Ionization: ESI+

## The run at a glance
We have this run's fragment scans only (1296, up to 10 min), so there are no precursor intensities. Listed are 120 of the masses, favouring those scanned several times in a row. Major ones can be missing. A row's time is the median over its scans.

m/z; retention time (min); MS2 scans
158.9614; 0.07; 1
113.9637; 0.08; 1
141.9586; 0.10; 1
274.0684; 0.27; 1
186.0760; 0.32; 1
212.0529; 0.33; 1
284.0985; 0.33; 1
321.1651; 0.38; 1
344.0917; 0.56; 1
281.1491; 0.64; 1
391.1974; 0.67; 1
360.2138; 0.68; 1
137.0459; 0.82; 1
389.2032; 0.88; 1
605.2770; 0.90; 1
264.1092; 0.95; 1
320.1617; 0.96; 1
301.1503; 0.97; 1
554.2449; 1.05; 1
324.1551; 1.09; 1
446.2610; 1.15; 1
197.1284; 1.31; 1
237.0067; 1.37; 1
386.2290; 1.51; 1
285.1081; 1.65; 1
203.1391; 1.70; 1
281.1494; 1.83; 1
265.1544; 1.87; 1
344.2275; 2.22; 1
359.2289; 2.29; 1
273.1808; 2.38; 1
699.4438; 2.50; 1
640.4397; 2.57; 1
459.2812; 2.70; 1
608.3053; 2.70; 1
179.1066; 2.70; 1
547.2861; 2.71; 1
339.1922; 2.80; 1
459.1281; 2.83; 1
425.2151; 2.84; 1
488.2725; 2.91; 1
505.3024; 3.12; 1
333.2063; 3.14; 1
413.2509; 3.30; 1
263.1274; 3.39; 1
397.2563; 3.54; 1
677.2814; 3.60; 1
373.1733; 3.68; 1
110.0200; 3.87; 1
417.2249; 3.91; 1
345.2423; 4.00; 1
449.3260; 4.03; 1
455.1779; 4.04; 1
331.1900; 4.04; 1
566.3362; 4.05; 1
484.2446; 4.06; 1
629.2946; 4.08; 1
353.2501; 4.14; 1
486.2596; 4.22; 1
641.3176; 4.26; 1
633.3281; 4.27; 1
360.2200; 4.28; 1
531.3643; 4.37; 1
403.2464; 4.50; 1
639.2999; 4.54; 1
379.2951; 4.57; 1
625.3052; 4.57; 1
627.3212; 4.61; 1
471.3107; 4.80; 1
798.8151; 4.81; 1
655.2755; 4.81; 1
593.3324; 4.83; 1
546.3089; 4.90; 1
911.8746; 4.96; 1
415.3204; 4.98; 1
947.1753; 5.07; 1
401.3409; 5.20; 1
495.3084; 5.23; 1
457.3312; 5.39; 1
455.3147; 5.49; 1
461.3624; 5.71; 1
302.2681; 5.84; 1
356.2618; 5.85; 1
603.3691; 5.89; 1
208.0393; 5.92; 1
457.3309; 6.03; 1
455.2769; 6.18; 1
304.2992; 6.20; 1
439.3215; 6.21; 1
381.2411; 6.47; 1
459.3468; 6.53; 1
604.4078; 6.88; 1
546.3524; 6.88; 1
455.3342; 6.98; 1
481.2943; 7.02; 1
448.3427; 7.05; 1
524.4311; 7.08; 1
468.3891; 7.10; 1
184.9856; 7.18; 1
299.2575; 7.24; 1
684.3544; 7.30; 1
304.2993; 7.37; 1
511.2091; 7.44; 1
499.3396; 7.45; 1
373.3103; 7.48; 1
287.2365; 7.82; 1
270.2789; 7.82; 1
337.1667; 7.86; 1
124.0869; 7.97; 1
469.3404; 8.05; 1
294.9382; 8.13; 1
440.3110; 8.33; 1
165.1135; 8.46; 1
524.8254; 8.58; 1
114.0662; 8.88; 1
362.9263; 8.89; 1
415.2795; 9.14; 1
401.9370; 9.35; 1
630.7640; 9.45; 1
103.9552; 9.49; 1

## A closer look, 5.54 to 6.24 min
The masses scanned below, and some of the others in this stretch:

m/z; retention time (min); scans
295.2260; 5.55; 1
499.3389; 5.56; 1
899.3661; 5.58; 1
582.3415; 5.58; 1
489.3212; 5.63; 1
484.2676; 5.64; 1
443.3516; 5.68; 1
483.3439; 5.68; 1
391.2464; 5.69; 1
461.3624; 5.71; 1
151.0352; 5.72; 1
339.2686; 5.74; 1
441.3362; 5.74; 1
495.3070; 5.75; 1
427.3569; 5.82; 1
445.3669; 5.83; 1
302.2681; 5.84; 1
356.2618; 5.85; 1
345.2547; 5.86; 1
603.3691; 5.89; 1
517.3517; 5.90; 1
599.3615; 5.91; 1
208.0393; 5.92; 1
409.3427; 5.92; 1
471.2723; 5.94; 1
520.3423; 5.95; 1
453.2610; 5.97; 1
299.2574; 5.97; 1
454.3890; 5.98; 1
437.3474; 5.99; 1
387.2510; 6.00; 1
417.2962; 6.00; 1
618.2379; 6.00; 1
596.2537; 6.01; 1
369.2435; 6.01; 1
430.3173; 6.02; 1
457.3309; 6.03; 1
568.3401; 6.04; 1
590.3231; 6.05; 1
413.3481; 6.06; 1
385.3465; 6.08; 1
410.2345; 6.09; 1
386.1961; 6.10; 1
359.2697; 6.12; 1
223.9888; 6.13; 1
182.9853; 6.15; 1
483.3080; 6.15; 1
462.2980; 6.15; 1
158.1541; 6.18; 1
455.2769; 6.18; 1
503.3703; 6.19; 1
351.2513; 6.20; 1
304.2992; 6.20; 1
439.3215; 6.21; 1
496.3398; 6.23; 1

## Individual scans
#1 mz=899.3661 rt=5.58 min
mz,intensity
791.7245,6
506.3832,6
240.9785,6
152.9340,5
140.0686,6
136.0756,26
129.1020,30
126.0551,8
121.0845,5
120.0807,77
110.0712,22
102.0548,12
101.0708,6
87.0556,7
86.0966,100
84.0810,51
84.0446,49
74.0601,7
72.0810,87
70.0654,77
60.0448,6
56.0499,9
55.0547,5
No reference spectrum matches. No formula scored well. By mass alone: 136.0756 C8H10NO+, 126.0551 C6H8NO2+, 120.0807 C8H10N+, 110.0712 C5H8N3+, 102.0548 C4H8NO2+, 101.0708 C4H9N2O+, 87.0556 C3H7N2O+, 86.0966 C5H12N+, 84.0810 C5H10N+, 84.0446 C4H6NO+, 74.0601 C3H8NO+, 72.0810 C4H10N+, 70.0654 C4H8N+, 60.0448 C2H6NO+, 56.0499 C3H6N+, 55.0547 C4H7+.

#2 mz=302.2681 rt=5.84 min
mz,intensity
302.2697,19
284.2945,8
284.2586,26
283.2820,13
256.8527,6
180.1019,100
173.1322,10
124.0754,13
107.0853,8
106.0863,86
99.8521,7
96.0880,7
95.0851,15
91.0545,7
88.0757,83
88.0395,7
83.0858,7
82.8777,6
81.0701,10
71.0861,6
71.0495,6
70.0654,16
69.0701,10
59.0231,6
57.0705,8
Tentative composition C17H36NO3+. Estimated probability 0.73.
Peaks:
- 57.0705 C4H9+
- 69.0701 C5H9+
- 70.0654 C4H8N+
- 71.0495 C4H7O+
- 71.0861 C5H11+
- 81.0701 C6H9+
- 83.0858 C6H11+
- 88.0395 C3H6NO2+
- 88.0757 C4H10NO+
- 91.0545 C7H7+
- 95.0851 C7H11+
- 106.0863 C4H12NO2+
- 107.0853 C8H11+
- 124.0754 C7H10NO+
- 284.2586 C17H34NO2+ loss of H2O
- 302.2697 precursor

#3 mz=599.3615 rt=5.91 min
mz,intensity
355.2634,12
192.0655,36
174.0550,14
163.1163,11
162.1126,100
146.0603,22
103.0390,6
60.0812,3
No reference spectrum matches. No formula scored well. By mass alone: 162.1126 C7H16NO3+, 103.0390 C4H7O3+.

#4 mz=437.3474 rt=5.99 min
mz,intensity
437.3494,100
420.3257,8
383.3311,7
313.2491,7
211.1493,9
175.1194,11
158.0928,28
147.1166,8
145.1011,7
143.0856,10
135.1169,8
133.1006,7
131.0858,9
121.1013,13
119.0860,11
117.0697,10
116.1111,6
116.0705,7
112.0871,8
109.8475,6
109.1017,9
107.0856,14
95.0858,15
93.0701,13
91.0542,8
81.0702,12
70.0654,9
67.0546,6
Tentative composition C24H45N4O3+. This scan alone may not settle the call. Estimated probability 0.66.
Peaks:
- 67.0546 C5H7+
- 70.0654 C4H8N+
- 81.0702 C6H9+
- 91.0542 C7H7+
- 93.0701 C7H9+
- 95.0858 C7H11+
- 107.0856 C8H11+
- 109.1017 C8H13+
- 112.0871 C5H10N3+
- 116.0705 C5H10NO2+
- 117.0697 C9H9+
- 119.0860 C9H11+
- 121.1013 C9H13+
- 131.0858 C10H11+
- 133.1006 C10H13+
- 135.1169 C10H15+
- 143.0856 C11H11+
- 145.1011 C11H13+
- 147.1166 C11H15+
- 158.0928 C6H12N3O2+
- 175.1194 C6H15N4O2+
- 211.1493 C16H19+
- 313.2491 C17H33N2O3+
- 437.3494 precursor

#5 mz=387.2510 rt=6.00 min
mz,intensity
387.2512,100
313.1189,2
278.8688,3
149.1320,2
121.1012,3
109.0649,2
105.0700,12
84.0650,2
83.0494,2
Tentative composition C22H36NaO4+. This scan alone may not settle the call. Estimated probability 0.69.
Peaks:
- 83.0494 C5H7O+
- 105.0700 C8H9+
- 109.0649 C7H9O+
- 121.1012 C9H13+
- 149.1320 C11H17+
- 387.2512 precursor
Structure candidates for C22H36O4 [M+Na]+, most likely first:
- CC=C(C)CC(C)C(O)C(C)C(=O)C(C)C=C(C)C=CCC(C)C(=O)O (12%)
- not listed (88%)

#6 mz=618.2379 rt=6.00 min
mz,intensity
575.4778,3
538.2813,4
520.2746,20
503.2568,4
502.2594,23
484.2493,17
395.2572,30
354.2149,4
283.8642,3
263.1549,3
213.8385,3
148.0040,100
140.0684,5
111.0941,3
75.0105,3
[M+Na]+ of C26H45NO10S2; a weak lead is 3-Sulfocholyltaurine, CC(CCC(=O)NCCS(=O)(=O)O)C1CCC2C3C(O)CC4CC(OS(=O)(=O)O)CCC4(C)C3CC(O)C12C or something close to it. Estimated probability 0.51. Class: Steroids and steroid derivatives.
Peaks:
- 140.0684 C5H11NNaO2+
- 148.0040 C2H7NNaO3S+
- 484.2493 C25H40O7S+•
- 538.2813 C26H45NNaO7S+ loss of SO3
Structure candidates for C26H45NO10S2 [M+Na]+, most likely first:
- 3-Sulfocholyltaurine, CC(CCC(=O)NCCS(=O)(=O)O)C1CCC2C3C(O)CC4CC(OS(=O)(=O)O)CCC4(C)C3CC(O)C12C (14%)
- CC(CCC(=O)NCCS(=O)(=O)O)C1CCC2C3C(OS(=O)(=O)O)CC4CC(O)CCC4(C)C3CC(O)C12C (9%)
- CC(CCC(=O)NCCS(=O)(=O)O)C1CCC2C3C(OS(=O)(=O)O)C(O)C4CC(O)CCC4(C)C3CCC12C (7%)
- not listed (70%)

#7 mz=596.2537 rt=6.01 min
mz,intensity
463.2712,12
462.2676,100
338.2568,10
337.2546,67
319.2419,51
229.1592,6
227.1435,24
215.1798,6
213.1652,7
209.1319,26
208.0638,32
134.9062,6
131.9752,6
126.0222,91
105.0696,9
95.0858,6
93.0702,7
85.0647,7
The ion is C26H46NO10S2+. Estimated probability 0.96. Class: Steroids and steroid derivatives.
Peaks:
- 85.0647 C5H9O+
- 93.0702 C7H9+
- 95.0858 C7H11+
- 105.0696 C8H9+
- 126.0222 C2H8NO3S+
- 131.9752 C3H2NO3S+
- 208.0638 C7H14NO4S+
- 209.1319 C16H17+
- 215.1798 C16H23+
- 227.1435 C16H19O+
- 229.1592 C16H21O+
- 319.2419 C24H31+
- 337.2546 C21H37OS+

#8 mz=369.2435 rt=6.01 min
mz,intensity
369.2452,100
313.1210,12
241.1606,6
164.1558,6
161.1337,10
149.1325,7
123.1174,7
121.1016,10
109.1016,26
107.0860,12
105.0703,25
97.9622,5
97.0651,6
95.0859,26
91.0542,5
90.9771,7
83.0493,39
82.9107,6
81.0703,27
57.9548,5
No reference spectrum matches. Formula candidates: C24H33O3+ 0.49. By mass alone: 149.1325 C11H17+, 123.1174 C9H15+, 121.1016 C9H13+, 109.1016 C8H13+, 107.0860 C8H11+, 105.0703 C8H9+, 97.0651 C6H9O+, 95.0859 C7H11+, 91.0542 C7H7+, 83.0493 C5H7O+, 81.0703 C6H9+.

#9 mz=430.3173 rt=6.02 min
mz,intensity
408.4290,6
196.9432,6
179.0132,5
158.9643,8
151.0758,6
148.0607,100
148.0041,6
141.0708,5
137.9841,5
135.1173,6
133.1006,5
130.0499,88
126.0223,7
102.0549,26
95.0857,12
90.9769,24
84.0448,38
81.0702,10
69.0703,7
[M+H]+ of C23H43NO6; a weak lead is 2-(12-hydroxyoctadecanoylamino)pentanedioic acid, CCCCCCC(O)CCCCCCCCCCC(=O)NC(CCC(=O)O)C(=O)O or something close to it. Estimated probability 0.52. Class: Carboxylic acids and derivatives.
Peaks:
- 69.0703 C5H9+
- 81.0702 C6H9+
- 84.0448 C4H6NO+
- 95.0857 C7H11+
- 102.0549 C4H8NO2+
- 130.0499 C5H8NO3+
- 133.1006 C10H13+
- 135.1173 C10H15+
- 141.0708 C11H9+
- 148.0607 C5H10NO4+
- 151.0758 C9H11O2+
Structure candidates for C23H43NO6 [M+H]+, most likely first:
- 2-(12-hydroxyoctadecanoylamino)pentanedioic acid, CCCCCCC(O)CCCCCCCCCCC(=O)NC(CCC(=O)O)C(=O)O (33%)
- 3-hydroxyoctadecanoyl glutamic acid, CCCCCCCCCCCCCCCC(O)CC(=O)NC(CCC(=O)O)C(=O)O (in silico) (6%)
- not listed (61%)

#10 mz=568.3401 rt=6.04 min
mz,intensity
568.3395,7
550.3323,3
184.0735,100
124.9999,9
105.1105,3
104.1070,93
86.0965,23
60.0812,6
LPC 22:6, C30H50NO7P, [M+H]+; lysophosphatidylcholine by its class-specific fragments.
Peaks:
- 60.0812 C3H10N+
- 86.0965 C5H12N+
- 104.1070 C5H14NO+
- 124.9999 C2H6O4P+
- 184.0735 C5H15NO4P+
- 568.3395 precursor

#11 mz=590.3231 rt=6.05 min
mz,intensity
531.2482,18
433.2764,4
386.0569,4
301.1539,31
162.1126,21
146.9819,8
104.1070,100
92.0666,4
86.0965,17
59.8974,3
Elutes with scan 10, and together they fit one molecule, C30H50NO7P, as [M+H]+ there and [M+Na]+ here. Tentatively the lipid LPC 22:6 (C30H50NO7P, [M+Na]+). Estimated probability 0.58.
Peaks:
- 86.0965 C5H12N+
- 104.1070 C5H14NO+
- 146.9819 C2H5NaO4P+
- 162.1126 C7H16NO3+
- 301.1539 C13H27NaO4P+
- 531.2482 C27H41NaO7P+ loss of C3H9N

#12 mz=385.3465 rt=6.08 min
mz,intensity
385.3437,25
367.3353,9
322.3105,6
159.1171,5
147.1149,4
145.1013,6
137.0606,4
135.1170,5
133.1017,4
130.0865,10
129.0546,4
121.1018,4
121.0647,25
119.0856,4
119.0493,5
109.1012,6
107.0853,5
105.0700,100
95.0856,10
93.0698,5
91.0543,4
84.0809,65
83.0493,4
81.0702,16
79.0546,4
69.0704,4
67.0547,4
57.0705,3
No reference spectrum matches. No formula scored well. By mass alone: 145.1013 C11H13+, 130.0865 C6H12NO2+, 121.0647 C8H9O+, 109.1012 C8H13+, 107.0853 C8H11+, 105.0700 C8H9+, 95.0856 C7H11+, 93.0698 C7H9+, 84.0809 C5H10N+, 81.0702 C6H9+.

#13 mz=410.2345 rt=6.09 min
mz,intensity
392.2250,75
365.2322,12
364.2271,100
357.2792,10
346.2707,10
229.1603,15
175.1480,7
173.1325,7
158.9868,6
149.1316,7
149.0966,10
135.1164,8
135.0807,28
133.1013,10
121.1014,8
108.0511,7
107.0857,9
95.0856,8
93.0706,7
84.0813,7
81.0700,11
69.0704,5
Tentative composition C25H32NO4+. Estimated probability 0.50.
Peaks:
- 69.0704 C5H9+
- 81.0700 C6H9+
- 84.0813 C5H10N+
- 93.0706 C7H9+
- 95.0856 C7H11+
- 107.0857 C8H11+
- 121.1014 C9H13+
- 133.1013 C10H13+
- 135.0807 C9H11O+
- 135.1164 C10H15+
- 149.0966 C10H13O+
- 173.1325 C13H17+
- 175.1480 C13H19+
- 364.2271 C24H30NO2+ loss of CH2O2

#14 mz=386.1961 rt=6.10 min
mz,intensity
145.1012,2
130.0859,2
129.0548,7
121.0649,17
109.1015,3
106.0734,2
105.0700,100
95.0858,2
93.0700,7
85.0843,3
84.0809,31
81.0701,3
Tentative composition C22H28NO5+. Estimated probability 0.78.
Peaks:
- 93.0700 C7H9+
- 105.0700 C8H9+
- 121.0649 C8H9O+
- 129.0548 C6H9O3+

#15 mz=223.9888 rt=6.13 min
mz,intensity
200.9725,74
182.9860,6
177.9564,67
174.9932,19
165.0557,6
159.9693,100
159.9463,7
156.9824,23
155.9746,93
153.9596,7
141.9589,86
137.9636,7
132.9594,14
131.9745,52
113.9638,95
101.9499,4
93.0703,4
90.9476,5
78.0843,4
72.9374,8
Reads as inorganic or metal-containing ion. Estimated probability 0.80.

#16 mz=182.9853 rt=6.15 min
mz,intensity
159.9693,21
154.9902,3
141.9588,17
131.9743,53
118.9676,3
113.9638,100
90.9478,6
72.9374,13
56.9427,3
Reads as inorganic or metal-containing ion. Estimated probability 0.80.

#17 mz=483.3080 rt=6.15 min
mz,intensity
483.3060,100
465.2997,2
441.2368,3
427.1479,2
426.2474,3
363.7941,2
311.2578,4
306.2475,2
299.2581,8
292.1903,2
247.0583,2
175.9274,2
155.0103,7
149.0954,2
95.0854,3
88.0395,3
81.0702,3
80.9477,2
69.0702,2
Tentative composition C28H44NaO5+. This ion alone may not settle the call. Estimated probability 0.84.
Peaks:
- 69.0702 C5H9+
- 81.0702 C6H9+
- 95.0854 C7H11+
- 149.0954 C10H13O+
- 247.0583 C11H12NaO5+
- 299.2581 C18H35O3+
- 311.2578 C19H35O3+
- 465.2997 C28H42NaO4+ loss of H2O
- 483.3060 precursor

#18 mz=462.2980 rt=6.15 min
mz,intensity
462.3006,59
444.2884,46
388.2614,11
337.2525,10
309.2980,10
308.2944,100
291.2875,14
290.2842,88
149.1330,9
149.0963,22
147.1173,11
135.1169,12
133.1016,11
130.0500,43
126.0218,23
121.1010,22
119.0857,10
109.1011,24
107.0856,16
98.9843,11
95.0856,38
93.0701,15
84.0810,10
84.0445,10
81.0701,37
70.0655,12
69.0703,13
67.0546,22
Likely the lipid LPE O-18:3 (C23H44NO6P, [M+H]+). This scan alone may not settle the call. Estimated probability 0.78.
Peaks:
- 67.0546 C5H7+
- 69.0703 C5H9+
- 70.0655 C4H8N+
- 81.0701 C6H9+
- 84.0445 C4H6NO+
- 84.0810 C5H10N+
- 93.0701 C7H9+
- 95.0856 C7H11+
- 98.9843 H4O4P+
- 107.0856 C8H11+
- 109.1011 C8H13+
- 119.0857 C9H11+
- 121.1010 C9H13+
- 130.0500 C5H8NO3+
- 133.1016 C10H13+
- 135.1169 C10H15+
- 147.1173 C11H15+
- 149.0963 C10H13O+
- 149.1330 C11H17+
- 290.2842 C20H36N+
- 308.2944 C20H38NO+
- 388.2614 C20H39NO4P+ loss of C3H6O2
- 444.2884 C23H43NO5P+ loss of H2O
- 462.3006 precursor

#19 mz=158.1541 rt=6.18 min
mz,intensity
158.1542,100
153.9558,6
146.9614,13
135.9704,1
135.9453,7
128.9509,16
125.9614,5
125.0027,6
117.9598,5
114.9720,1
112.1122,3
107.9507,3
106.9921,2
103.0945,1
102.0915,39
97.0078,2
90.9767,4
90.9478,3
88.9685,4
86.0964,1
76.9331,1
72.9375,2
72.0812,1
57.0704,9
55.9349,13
C9H20NO+; most likely C9H19NO as [M+H]+. No structure assigned.

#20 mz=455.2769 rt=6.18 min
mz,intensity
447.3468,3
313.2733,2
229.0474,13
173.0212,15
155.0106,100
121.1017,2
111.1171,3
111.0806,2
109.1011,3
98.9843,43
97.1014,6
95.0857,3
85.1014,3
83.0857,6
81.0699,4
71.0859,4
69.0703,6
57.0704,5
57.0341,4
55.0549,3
Tentatively the lipid LPG O-15:1 (C21H43O8P, [M+H]+). Estimated probability 0.51.
Peaks:
- 57.0341 C3H5O+
- 57.0704 C4H9+
- 69.0703 C5H9+
- 83.0857 C6H11+
- 97.1014 C7H13+
- 98.9843 H4O4P+
- 155.0106 C3H8O5P+
- 173.0212 C3H10O6P+
- 229.0474 C6H14O7P+

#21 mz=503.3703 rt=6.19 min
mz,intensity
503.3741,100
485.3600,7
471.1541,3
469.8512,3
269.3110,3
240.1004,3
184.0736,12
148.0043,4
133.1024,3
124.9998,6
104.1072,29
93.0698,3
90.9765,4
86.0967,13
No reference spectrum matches. No formula scored well. Mass differences fit H2O to 485.3600. By mass alone: 104.1072 C5H14NO+, 93.0698 C7H9+, 86.0967 C5H12N+.

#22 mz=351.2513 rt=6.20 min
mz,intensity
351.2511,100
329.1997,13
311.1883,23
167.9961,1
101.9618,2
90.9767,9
The ion is C19H36NaO4+. This ion alone may not settle the call.

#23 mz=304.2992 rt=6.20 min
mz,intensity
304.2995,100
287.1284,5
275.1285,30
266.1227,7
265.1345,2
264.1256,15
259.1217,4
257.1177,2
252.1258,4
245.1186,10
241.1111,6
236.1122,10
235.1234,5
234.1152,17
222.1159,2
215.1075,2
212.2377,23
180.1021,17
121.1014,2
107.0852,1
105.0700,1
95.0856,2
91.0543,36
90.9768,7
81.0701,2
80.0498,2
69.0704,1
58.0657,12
The ion is C21H38N+.

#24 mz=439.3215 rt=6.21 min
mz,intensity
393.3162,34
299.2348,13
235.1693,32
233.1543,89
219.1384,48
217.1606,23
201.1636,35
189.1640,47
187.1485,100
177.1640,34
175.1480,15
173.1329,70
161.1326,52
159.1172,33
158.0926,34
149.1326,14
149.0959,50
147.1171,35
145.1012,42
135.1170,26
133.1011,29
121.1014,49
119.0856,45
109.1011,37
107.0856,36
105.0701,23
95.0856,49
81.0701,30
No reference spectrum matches. No formula scored well. Mass differences fit CH2O2 to 393.3162. By mass alone: 173.1329 C13H17+, 161.1326 C12H17+, 159.1172 C12H15+, 158.0926 C6H12N3O2+, 149.1326 C11H17+, 147.1171 C11H15+, 145.1012 C11H13+, 135.1170 C10H15+, 133.1011 C10H13+, 121.1014 C9H13+, 119.0856 C9H11+, 109.1011 C8H13+, 107.0856 C8H11+, 105.0701 C8H9+, 95.0856 C7H11+, 81.0701 C6H9+.

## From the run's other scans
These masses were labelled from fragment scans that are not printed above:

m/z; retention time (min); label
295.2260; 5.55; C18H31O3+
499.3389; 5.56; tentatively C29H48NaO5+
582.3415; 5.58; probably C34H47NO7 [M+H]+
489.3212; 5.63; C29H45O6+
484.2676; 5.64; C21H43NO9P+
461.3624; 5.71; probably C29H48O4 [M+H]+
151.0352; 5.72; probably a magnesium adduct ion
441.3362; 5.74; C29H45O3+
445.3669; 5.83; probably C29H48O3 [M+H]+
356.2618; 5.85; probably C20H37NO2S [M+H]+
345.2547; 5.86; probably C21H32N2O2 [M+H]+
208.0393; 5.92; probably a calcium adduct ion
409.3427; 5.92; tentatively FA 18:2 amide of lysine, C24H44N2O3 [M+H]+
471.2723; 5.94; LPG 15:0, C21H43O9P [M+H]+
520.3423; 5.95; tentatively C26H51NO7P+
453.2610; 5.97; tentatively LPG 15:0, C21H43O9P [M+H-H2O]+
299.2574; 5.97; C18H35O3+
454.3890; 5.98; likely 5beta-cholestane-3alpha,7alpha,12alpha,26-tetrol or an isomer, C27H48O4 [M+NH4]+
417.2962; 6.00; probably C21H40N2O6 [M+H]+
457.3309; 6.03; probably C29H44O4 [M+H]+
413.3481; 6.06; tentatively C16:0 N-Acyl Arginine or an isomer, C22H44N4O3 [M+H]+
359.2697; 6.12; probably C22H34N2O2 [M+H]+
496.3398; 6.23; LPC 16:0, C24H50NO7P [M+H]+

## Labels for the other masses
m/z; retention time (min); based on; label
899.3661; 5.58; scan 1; unassigned
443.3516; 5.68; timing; probably [M+H-H2O]+ of the molecule that gives 461.3624 (C29H48O4)
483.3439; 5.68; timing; probably [M+Na]+ of the molecule that gives 461.3624 (C29H48O4)
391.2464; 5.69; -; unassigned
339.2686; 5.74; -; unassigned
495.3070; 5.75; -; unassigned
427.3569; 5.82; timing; probably [M+H-H2O]+ of the molecule that gives 445.3669 (C29H48O3)
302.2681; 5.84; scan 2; tentatively C17H36NO3+
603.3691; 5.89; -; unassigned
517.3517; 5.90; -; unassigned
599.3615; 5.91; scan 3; unassigned
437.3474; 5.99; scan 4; tentatively C24H45N4O3+
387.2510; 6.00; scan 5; tentatively C22H36NaO4+
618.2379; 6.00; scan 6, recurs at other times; tentatively 3-Sulfocholyltaurine or an isomer, C26H45NO10S2 [M+Na]+ (perhaps background, or a peak's tail)
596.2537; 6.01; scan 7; C26H46NO10S2+
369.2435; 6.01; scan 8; unassigned
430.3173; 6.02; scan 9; tentatively 2-(12-hydroxyoctadecanoylamino)pentanedioic acid or an isomer, C23H43NO6 [M+H]+
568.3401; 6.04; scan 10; LPC 22:6, C30H50NO7P [M+H]+
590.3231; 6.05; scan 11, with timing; probably [M+Na]+ of the molecule that gives 568.3401 (LPC 22:6)
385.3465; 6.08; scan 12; unassigned
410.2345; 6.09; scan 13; tentatively C25H32NO4+
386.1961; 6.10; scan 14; tentatively C22H28NO5+
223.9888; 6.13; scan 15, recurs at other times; probably an inorganic or metal-containing ion (perhaps background, or a peak's tail)
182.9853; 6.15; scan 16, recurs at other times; probably an inorganic or metal-containing ion (perhaps background, or a peak's tail)
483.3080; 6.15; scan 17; tentatively C28H44NaO5+
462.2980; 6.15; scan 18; likely LPE O-18:3, C23H44NO6P [M+H]+
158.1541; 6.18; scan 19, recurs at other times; probably C9H19NO [M+H]+ (perhaps background, or a peak's tail)
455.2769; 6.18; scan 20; tentatively LPG O-15:1, C21H43O8P [M+H]+
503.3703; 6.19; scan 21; unassigned
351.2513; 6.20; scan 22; probably C19H36NaO4+
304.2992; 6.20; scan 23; probably C21H38N+
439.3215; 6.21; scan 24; unassigned

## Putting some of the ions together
- At 5.71 min, 3 masses probably come from one molecule, C29H48O4: 461.3624 [M+H]+, 483.3439 [M+Na]+ and 443.3516 [M+H-H2O]+.
- At 5.83 min, 2 masses probably come from one molecule, C29H48O3: 445.3669 [M+H]+ and 427.3569 [M+H-H2O]+.
- At 6.04 min, 2 masses probably come from one molecule, LPC 22:6 (C30H50NO7P): 568.3401 [M+H]+ and 590.3231 [M+Na]+.